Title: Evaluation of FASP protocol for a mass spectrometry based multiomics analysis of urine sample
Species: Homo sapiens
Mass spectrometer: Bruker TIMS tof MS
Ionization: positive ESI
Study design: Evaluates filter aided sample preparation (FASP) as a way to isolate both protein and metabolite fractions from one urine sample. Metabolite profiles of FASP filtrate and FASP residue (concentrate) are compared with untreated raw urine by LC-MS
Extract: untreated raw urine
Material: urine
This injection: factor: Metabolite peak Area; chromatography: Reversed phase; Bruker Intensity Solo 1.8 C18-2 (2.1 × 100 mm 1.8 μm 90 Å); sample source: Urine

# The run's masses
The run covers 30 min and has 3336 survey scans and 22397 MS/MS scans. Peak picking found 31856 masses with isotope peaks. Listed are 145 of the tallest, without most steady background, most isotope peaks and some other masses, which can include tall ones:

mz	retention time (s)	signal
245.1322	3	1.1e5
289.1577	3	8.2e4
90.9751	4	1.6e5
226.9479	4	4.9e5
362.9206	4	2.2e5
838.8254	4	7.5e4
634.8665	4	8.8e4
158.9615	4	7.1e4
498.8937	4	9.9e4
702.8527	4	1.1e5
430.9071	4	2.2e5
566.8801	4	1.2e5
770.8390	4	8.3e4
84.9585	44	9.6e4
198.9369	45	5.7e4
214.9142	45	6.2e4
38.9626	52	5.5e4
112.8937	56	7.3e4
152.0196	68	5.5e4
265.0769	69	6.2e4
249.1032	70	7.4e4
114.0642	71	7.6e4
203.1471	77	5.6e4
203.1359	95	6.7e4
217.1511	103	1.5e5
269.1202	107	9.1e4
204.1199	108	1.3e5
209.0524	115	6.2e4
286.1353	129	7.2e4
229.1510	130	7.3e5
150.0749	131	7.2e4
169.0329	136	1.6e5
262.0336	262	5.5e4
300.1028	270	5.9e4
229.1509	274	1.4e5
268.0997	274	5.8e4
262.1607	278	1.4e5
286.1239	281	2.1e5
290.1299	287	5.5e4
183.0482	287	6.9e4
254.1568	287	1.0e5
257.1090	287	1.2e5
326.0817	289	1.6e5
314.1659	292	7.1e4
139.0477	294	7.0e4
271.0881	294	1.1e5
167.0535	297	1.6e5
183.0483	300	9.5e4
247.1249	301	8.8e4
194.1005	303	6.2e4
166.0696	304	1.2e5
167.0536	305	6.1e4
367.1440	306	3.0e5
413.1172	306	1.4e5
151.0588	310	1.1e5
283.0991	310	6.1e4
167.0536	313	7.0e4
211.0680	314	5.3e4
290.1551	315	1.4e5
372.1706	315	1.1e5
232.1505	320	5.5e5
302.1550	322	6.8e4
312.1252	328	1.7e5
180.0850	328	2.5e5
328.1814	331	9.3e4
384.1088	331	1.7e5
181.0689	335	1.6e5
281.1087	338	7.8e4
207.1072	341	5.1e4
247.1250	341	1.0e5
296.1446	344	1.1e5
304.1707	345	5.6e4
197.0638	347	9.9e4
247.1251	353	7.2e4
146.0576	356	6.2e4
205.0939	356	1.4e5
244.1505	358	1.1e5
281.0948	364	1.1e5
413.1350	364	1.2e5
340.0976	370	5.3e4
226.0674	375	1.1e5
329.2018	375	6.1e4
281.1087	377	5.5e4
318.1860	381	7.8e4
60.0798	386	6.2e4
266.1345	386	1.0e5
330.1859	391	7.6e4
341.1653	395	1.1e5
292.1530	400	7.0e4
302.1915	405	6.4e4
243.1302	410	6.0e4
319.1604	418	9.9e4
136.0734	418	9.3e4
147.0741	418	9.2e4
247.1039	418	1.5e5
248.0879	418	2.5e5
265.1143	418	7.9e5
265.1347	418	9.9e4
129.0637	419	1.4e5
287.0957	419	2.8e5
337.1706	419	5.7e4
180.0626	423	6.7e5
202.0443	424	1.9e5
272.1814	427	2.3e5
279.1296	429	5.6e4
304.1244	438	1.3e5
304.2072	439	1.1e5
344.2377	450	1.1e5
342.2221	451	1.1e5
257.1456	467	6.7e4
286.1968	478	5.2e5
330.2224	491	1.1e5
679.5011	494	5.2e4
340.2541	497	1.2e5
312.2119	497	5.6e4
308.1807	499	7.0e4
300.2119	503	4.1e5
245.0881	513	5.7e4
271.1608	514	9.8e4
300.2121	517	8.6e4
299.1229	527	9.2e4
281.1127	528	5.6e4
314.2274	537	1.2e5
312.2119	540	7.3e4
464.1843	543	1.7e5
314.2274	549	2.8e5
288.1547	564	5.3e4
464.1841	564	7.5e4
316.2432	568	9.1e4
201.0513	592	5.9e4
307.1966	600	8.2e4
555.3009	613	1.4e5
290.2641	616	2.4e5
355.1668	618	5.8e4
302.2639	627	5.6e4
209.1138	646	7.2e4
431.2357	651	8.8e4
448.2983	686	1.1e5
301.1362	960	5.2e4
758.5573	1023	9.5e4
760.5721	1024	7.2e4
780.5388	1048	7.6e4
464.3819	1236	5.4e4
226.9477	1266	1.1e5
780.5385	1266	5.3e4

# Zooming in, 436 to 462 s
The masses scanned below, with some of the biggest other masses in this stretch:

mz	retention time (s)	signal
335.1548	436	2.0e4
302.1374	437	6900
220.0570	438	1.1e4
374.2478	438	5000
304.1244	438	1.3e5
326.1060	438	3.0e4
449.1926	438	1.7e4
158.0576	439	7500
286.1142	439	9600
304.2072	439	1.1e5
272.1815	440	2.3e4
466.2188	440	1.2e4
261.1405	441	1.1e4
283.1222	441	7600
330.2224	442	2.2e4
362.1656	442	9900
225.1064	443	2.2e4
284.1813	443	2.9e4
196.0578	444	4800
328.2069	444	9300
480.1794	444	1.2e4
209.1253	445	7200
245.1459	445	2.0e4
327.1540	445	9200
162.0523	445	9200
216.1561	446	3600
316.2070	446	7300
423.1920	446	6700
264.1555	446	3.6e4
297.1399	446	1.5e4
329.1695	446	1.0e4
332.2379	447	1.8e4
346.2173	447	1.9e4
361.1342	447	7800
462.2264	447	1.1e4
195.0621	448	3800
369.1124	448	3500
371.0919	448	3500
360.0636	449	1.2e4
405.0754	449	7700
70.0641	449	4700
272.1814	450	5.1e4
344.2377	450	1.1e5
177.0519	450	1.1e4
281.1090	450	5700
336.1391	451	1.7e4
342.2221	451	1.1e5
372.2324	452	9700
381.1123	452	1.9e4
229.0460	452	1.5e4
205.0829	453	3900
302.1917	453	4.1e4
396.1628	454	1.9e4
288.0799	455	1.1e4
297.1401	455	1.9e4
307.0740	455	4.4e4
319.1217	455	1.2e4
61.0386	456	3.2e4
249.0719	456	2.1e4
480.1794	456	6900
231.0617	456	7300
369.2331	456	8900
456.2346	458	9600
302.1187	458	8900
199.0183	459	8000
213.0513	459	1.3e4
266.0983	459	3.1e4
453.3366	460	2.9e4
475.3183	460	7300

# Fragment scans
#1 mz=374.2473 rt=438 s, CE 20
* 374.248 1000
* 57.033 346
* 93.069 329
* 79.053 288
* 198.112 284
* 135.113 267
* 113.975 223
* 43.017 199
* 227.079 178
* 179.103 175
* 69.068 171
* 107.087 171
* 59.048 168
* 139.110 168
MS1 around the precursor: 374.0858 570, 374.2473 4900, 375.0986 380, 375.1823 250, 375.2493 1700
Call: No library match. Formula: undetermined. Fragments with one fitting formula: 69.068 C5H9+, 59.048 C3H7O+, 57.033 C3H5O+, 43.017 C2H3O+.

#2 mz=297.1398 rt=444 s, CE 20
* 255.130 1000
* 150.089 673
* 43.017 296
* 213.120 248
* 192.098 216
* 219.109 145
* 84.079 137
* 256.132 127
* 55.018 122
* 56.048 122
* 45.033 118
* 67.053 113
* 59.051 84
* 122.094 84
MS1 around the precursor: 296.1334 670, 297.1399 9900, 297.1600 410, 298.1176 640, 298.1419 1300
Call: Likely formula C14H20N2O5 ([M+H]+, ion C14H21N2O5+). A better scan would help confirm this. Estimated probability 0.82.
Annotated peaks:
  43.017 C2H3O+
  45.033 C2H5O+
  55.018 C3H3O+
  56.048 C3H6N+
  59.051 C3H7O+
  67.053 C5H7+
  84.079 C5H10N+
  213.120 C10H17N2O3+
  255.130 C12H19N2O4+

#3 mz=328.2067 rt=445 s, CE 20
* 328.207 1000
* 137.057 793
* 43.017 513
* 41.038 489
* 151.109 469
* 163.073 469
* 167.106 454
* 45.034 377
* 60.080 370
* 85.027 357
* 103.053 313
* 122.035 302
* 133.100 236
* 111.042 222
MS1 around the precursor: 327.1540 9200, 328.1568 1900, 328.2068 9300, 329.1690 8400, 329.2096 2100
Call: Best ion formula, uncertain: C17H30NO5+. A better scan would help confirm this. Estimated probability 0.68.
Annotated peaks:
  41.038 C3H5+
  43.017 C2H3O+
  45.034 C2H5O+
  60.080 C3H10N+
  85.027 C4H5O2+
  103.053 C8H7+
  111.042 C6H7O2+
  133.100 C10H13+
  137.057 C8H9O2+
  151.109 C10H15O+
  163.073 C10H11O2+
  167.106 C10H15O2+
  328.207 C17H30NO5+ precursor

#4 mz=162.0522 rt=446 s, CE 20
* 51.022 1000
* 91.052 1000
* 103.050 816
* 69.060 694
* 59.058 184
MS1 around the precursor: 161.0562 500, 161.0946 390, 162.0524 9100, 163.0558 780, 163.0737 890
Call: Best ion formula, uncertain: C9H8NO2+. A better scan would help confirm this. Estimated probability 0.80.
Annotated peaks:
  51.022 C4H3+
  91.052 C7H7+

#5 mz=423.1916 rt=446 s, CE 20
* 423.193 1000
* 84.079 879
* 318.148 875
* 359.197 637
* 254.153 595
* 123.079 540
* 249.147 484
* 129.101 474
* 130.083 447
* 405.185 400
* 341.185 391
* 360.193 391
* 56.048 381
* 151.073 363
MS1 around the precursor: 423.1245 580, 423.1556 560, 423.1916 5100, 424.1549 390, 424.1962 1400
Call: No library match. Formula: undetermined. Mass differences fit H2O to 405.185. Fragments with one fitting formula: 84.079 C5H10N+, 56.048 C3H6N+. Often a marker: 84.079 (lysine or pipecolate immonium); isomers are possible.

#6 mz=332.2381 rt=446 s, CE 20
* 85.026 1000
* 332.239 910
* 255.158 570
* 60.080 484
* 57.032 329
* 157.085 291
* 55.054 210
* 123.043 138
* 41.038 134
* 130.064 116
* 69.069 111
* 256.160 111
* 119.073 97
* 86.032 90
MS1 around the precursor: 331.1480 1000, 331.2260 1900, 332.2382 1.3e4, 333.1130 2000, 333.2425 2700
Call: Best ion formula, uncertain: C17H34NO5+. A better scan would help confirm this. Estimated probability 0.77.
Annotated peaks:
  41.038 C3H5+
  55.054 C4H7+
  57.032 C3H5O+
  60.080 C3H10N+
  69.069 C5H9+
  85.026 C4H5O2+
  123.043 C7H7O2+
  130.064 C9H8N+
  157.085 C8H13O3+
  255.158 C14H23O4+
  332.239 C17H34NO5+ precursor

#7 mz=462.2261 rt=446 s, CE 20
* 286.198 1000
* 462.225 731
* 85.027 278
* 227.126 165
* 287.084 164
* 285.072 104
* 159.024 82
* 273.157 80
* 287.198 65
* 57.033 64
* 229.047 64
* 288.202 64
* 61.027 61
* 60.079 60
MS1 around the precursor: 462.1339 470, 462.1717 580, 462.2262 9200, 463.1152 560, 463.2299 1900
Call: Best ion formula, uncertain: C21H36NO10+. A better scan would help confirm this. Estimated probability 0.76.
Annotated peaks:
  57.033 C3H5O+
  60.079 C3H10N+
  61.027 C2H5O2+
  85.027 C4H5O2+
  227.126 C12H19O4+
  229.047 C13H9O4+
  286.198 C15H28NO4+
  462.225 C21H36NO10+ precursor

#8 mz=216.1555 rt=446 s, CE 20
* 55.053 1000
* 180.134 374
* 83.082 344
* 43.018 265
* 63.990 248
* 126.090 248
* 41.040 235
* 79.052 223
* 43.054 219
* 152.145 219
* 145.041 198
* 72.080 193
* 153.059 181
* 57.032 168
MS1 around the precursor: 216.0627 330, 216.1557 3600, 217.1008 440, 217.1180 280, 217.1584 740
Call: Best ion formula, uncertain: C11H22NO3+. The call may need more than this one scan. Estimated probability 0.60.
Annotated peaks:
  41.040 C3H5+
  43.018 C2H3O+
  43.054 C3H7+
  55.053 C4H7+
  57.032 C3H5O+
  72.080 C4H10N+
  79.052 C6H7+
  126.090 C7H12NO+

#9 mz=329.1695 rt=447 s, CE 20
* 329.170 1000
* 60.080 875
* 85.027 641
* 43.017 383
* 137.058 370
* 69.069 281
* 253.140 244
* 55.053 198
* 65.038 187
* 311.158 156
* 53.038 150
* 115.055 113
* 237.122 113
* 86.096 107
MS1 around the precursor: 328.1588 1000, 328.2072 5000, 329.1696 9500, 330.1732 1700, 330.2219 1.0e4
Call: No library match. Formula candidates: C15H25N2O6+, score 0.69. If right, neutral C15H24N2O6, [M+H]+. Under C15H25N2O6+: assigned product ions: 311.158 C15H23N2O5+, 237.122 C12H17N2O3+, 137.058 C8H9O2+, 115.055 C9H7+, 86.096 C5H12N+, 85.027 C4H5O2+, 69.069 C5H9+, 65.038 C5H5+, 60.080 C3H10N+, 55.053 C4H7+, 53.038 C4H5+, 43.017 C2H3O+. Mass differences fit H2O to 311.158.

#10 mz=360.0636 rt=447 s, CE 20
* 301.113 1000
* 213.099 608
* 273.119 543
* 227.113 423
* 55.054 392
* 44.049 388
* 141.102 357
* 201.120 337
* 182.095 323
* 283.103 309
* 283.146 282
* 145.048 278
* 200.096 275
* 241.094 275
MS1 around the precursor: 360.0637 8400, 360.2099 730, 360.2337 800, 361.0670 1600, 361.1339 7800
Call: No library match. Formula: undetermined. Fragments with one fitting formula: 55.054 C4H7+, 44.049 C2H6N+.

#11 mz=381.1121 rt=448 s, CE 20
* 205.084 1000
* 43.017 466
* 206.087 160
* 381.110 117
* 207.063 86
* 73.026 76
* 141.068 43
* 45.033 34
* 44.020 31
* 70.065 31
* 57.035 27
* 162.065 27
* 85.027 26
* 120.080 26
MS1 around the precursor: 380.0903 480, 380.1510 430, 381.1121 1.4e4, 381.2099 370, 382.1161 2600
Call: Best ion formula, uncertain: C18H21O9+. Estimated probability 0.68.
Annotated peaks:
  43.017 C2H3O+
  73.026 C3H5O2+
  141.068 C11H9+
  205.084 C12H13O3+
  207.063 C11H11O4+

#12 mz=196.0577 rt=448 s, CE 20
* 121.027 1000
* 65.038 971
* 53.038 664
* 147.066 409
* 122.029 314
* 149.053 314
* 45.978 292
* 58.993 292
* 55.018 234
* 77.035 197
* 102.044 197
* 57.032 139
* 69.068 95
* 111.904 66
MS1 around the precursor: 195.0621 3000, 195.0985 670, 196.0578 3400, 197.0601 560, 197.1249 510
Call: Best ion formula, uncertain: C9H10NO4+. Estimated probability 0.76.
Ranked candidates for C9H9NO4 [M+H]+:
  4-Hydroxyhippuric acid, O=C(O)CNC(=O)c1ccc(O)cc1 (19%)
  something else (81%)
Annotated peaks:
  53.038 C4H5+
  55.018 C3H3O+
  57.032 C3H5O+
  65.038 C5H5+
  121.027 C7H5O2+

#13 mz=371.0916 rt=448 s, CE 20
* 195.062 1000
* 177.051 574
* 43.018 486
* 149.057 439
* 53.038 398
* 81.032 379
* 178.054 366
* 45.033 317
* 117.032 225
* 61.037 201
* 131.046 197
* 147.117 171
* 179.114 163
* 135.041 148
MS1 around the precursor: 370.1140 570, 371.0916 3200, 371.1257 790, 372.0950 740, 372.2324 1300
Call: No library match. Formula: undetermined. Mass differences fit C6H8O6 to 195.062. Fragments with one fitting formula: 45.033 C2H5O+, 43.018 C2H3O+.

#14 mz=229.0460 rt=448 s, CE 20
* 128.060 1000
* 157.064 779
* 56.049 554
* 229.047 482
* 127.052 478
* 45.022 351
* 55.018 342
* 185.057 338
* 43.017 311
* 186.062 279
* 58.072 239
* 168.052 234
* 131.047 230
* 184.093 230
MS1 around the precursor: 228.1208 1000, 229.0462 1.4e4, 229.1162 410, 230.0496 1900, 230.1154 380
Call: Best ion formula, uncertain: C13H9O4+. A better scan would help confirm this.

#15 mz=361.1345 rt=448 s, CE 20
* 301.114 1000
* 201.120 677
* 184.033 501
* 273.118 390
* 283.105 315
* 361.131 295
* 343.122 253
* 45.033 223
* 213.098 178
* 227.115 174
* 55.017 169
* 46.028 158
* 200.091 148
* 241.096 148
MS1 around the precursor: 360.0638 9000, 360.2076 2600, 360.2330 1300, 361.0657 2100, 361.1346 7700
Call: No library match. Formula: undetermined. Mass differences fit H2O to 343.122, C2H4O2 to 301.114. Fragments with one fitting formula: 55.017 C3H3O+, 45.033 C2H5O+.

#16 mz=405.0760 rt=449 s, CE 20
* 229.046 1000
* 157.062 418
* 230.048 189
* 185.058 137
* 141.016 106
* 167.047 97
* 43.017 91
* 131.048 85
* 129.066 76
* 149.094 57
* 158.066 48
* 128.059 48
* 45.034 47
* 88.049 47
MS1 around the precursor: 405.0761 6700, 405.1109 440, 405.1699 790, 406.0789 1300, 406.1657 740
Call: Likely formula C19H16O10 ([M+H]+, ion C19H17O10+). A better scan would help confirm this. Estimated probability 0.74.
Ranked candidates for C19H16O10 [M+H]+:
  O=C(O)C1OC(Oc2ccc3c(c2)oc(=O)c2cc(O)ccc23)C(O)C(O)C1O (9%)
  O=C(O)C1OC(Oc2ccc3c(c2)oc(=O)c2ccc(O)cc23)C(O)C(O)C1O (7%)
  O=C(O)C1OC(Oc2ccc3c(=O)oc4cc(O)ccc4c3c2)C(O)C(O)C1O (7%)
  urolithin A 8-O-glucuronide, O=C(O)C1OC(Oc2ccc3c(c2)c(=O)oc2cc(O)ccc23)C(O)C(O)C1O (4%)
  something else (73%)
Annotated peaks:
  43.017 C2H3O+
  45.034 C2H5O+
  131.048 C9H7O+
  141.016 C6H5O4+
  157.062 C11H9O+
  167.047 C12H7O+
  185.058 C12H9O2+
  229.046 C13H9O4+

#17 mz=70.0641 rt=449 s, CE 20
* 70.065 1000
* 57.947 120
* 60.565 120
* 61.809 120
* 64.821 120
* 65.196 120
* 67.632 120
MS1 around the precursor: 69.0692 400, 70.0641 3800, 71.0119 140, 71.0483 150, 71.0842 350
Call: Composition C4H8N+; not identified further. A better scan would help confirm this.

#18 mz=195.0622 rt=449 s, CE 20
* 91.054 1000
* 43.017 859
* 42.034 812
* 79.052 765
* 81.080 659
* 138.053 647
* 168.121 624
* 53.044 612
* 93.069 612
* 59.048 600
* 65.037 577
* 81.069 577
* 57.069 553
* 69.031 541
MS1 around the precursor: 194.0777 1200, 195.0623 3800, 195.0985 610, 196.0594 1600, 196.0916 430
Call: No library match. Formula: undetermined. Fragments with one fitting formula: 59.048 C3H7O+, 57.069 C4H9+, 43.017 C2H3O+, 42.034 C2H4N+.

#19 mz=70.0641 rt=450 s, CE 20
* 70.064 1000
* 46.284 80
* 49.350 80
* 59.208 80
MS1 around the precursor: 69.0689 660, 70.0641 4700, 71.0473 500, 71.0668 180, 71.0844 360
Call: Composition C4H8N+; not identified further. A better scan would help confirm this.

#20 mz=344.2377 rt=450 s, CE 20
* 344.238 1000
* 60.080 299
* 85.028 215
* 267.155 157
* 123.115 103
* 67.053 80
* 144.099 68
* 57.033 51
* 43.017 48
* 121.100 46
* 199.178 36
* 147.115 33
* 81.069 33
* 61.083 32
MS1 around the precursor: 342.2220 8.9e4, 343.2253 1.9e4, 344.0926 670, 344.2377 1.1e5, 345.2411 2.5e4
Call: Tentatively the lipid CAR 11:1;O (C18H33NO5, [M+H]+). Estimated probability 0.65.
Annotated peaks:
  43.017 C2H3O+
  57.033 C3H5O+
  60.080 C3H10N+
  67.053 C5H7+
  81.069 C6H9+
  85.028 C4H5O2+
  121.100 C9H13+
  123.115 C9H15+
  144.099 C7H14NO2+
  147.115 C11H15+
  267.155 C15H23O4+
  344.238 C18H34NO5+ precursor

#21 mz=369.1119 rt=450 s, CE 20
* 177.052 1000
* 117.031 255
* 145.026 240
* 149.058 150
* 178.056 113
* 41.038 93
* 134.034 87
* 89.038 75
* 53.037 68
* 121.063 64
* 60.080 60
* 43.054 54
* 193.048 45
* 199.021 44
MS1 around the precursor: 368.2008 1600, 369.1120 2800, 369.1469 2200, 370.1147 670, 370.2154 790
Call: Tentatively 3-O-Feruloylquinic acid, COc1cc(C=CC(=O)OC2CC(O)(C(=O)O)CC(O)C2O)ccc1O or a related isomer (C17H20O9, [M+H]+). Estimated probability 0.69. The spectrum may be mixed.
Ranked candidates for C17H20O9 [M+H]+:
  3-O-Feruloylquinic acid, COc1cc(C=CC(=O)OC2CC(O)(C(=O)O)CC(O)C2O)ccc1O (35%)
  4-Feruloylquinic acid, COc1cc(C=CC(=O)OC2C(O)CC(O)(C(=O)O)CC2O)ccc1O (14%)
  something else (51%)
Annotated peaks:
  41.038 C3H5+
  43.054 C3H7+
  53.037 C4H5+
  89.038 C7H5+
  121.063 C8H9O+
  145.026 C9H5O2+
  149.058 C9H9O2+
  177.052 C10H9O3+
  193.048 C10H9O4+
  199.021 C8H7O6+

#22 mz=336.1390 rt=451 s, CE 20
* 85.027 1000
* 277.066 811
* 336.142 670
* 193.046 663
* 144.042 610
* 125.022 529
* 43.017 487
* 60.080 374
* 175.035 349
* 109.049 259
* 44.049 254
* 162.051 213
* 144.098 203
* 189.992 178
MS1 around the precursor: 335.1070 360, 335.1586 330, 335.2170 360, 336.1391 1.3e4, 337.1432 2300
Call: Best ion formula, uncertain: C17H22NO6+. A better scan would help confirm this. Estimated probability 0.77.
Annotated peaks:
  43.017 C2H3O+
  44.049 C2H6N+
  60.080 C3H10N+
  85.027 C4H5O2+
  109.049 C3H9O4+
  125.022 C6H5O3+
  144.042 C9H6NO+
  193.046 C10H9O4+
  277.066 C14H13O6+
  336.142 C17H22NO6+ precursor

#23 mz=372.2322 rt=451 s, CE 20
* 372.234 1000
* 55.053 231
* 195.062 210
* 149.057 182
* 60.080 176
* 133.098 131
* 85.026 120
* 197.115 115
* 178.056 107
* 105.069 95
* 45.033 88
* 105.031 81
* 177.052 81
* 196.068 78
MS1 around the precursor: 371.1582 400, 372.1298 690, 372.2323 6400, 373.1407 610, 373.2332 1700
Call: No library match. Formula: undetermined. Fragments with one fitting formula: 60.080 C3H10N+, 55.053 C4H7+, 45.033 C2H5O+.

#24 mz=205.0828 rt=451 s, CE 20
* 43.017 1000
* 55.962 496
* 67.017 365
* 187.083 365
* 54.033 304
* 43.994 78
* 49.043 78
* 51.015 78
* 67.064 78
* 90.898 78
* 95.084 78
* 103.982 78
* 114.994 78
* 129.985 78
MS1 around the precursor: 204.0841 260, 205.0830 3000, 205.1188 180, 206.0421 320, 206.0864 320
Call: Elutes with scan 11, whose fragments include this mass, so it may be a piece formed before the scan. Going by this scan only: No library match. Formula: undetermined. Fragments with one fitting formula: 54.033 C3H4N+, 43.017 C2H3O+.

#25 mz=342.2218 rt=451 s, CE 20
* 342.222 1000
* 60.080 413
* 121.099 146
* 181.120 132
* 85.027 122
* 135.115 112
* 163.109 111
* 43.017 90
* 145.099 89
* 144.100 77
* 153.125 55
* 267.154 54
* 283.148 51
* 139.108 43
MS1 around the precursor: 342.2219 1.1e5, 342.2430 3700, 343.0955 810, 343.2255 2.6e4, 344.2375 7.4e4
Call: Best ion formula, uncertain: C18H32NO5+. Estimated probability 0.60.
Annotated peaks:
  43.017 C2H3O+
  60.080 C3H10N+
  85.027 C4H5O2+
  121.099 C9H13+
  135.115 C10H15+
  144.100 C7H14NO2+
  145.099 C11H13+
  153.125 C10H17O+
  163.109 C11H15O+
  181.120 C11H17O2+
  342.222 C18H32NO5+ precursor

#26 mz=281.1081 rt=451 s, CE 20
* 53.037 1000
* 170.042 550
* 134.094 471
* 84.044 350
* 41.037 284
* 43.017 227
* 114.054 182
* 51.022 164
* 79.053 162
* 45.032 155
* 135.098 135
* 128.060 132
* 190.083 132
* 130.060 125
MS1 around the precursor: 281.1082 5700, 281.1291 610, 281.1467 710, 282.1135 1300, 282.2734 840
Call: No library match. Formula: undetermined. Fragments with one fitting formula: 45.032 C2H5O+, 43.017 C2H3O+, 41.037 C3H5+.

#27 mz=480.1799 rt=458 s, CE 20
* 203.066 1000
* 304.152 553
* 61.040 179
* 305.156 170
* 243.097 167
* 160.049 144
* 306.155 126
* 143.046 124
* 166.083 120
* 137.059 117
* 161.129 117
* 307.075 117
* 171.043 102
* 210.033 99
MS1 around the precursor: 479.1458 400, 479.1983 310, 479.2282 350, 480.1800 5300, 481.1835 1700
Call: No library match. Formula candidates: C18H30N3O12+, score 0.22. Mass differences fit C6H8O6 to 304.152.

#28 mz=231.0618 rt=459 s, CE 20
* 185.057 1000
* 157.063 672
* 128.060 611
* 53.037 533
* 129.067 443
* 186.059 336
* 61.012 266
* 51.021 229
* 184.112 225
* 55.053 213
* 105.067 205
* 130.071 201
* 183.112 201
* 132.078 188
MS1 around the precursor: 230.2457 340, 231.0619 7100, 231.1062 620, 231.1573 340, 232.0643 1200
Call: Composition C13H11O4+; not identified further. A better scan would help confirm this.

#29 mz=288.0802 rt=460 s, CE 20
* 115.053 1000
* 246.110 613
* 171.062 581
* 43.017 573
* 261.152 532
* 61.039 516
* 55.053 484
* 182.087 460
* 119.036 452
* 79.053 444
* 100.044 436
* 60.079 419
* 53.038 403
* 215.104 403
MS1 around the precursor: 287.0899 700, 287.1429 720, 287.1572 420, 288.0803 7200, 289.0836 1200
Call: Likely formula C13H15NO5 ([M+Na]+, ion C13H15NNaO5+). This ion alone may not settle the call. Estimated probability 0.76.
Annotated peaks:
  43.017 C2H3O+
  55.053 C4H7+
  60.079 C3H10N+

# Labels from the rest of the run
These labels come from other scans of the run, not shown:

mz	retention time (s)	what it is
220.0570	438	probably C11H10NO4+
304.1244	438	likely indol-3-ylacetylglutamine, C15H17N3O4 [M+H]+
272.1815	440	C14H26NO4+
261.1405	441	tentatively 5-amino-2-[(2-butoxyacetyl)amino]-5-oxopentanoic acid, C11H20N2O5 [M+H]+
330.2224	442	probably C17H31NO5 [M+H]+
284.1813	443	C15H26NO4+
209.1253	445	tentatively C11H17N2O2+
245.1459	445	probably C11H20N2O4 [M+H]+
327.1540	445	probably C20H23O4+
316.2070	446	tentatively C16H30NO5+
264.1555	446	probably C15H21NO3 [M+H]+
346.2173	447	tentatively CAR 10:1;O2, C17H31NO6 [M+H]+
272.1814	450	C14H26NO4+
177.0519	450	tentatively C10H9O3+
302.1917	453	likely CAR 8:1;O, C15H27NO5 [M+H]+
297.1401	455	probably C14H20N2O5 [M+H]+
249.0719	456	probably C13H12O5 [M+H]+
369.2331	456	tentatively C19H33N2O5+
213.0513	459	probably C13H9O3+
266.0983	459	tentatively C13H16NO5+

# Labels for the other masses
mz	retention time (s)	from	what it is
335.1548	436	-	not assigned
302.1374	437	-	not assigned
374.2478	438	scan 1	not assigned
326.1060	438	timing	probably [M+Na]+ of the molecule that gives 304.1244 (likely indol-3-ylacetylglutamine)
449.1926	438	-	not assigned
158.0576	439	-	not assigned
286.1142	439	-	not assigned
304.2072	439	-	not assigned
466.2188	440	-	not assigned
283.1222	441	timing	probably [M+Na]+ of the molecule that gives 261.1405 (C11H20N2O5)
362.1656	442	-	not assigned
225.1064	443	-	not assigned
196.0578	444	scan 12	tentatively C9H10NO4+
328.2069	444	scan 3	tentatively C17H30NO5+
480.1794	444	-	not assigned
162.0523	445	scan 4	tentatively C9H8NO2+
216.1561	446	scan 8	tentatively C11H22NO3+
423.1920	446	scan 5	not assigned
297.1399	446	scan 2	probably C14H20N2O5 [M+H]+
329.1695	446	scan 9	not assigned
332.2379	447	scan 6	tentatively C17H34NO5+
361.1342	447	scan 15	not assigned
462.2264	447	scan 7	tentatively C21H36NO10+
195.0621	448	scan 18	not assigned
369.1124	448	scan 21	tentatively 3-O-Feruloylquinic acid or an isomer, C17H20O9 [M+H]+ (the spectrum may be mixed)
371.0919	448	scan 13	not assigned
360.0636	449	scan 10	not assigned
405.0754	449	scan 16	probably C19H16O10 [M+H]+
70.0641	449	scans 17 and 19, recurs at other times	probably C4H8N+ (perhaps background, or a peak's tail)
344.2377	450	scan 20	tentatively CAR 11:1;O, C18H33NO5 [M+H]+
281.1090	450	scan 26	not assigned
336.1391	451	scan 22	tentatively C17H22NO6+
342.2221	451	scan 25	tentatively C18H32NO5+
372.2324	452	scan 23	not assigned
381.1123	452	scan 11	tentatively C18H21O9+
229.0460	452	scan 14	tentatively C13H9O4+
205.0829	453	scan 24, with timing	probably an in-source fragment of the molecule that gives 381.1123 (tentatively C18H21O9+)
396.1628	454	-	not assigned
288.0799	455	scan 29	probably C13H15NO5 [M+Na]+
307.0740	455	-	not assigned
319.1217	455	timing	probably [M+Na]+ of the molecule that gives 297.1401 (C14H20N2O5)
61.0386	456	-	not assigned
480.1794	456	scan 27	not assigned
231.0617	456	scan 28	probably C13H11O4+
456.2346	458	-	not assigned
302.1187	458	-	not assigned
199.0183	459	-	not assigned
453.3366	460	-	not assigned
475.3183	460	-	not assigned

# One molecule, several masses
- At 438 s, 2 masses probably come from one molecule, likely indol-3-ylacetylglutamine (C15H17N3O4): 304.1244 [M+H]+ and 326.1060 [M+Na]+.
- At 441 s, 2 masses probably come from one molecule, tentatively 5-amino-2-[(2-butoxyacetyl)amino]-5-oxopentanoic acid (C11H20N2O5): 261.1405 [M+H]+ and 283.1222 [M+Na]+.
- At 455 s, 2 masses probably come from one molecule, C14H20N2O5: 297.1401 [M+H]+ and 319.1217 [M+Na]+.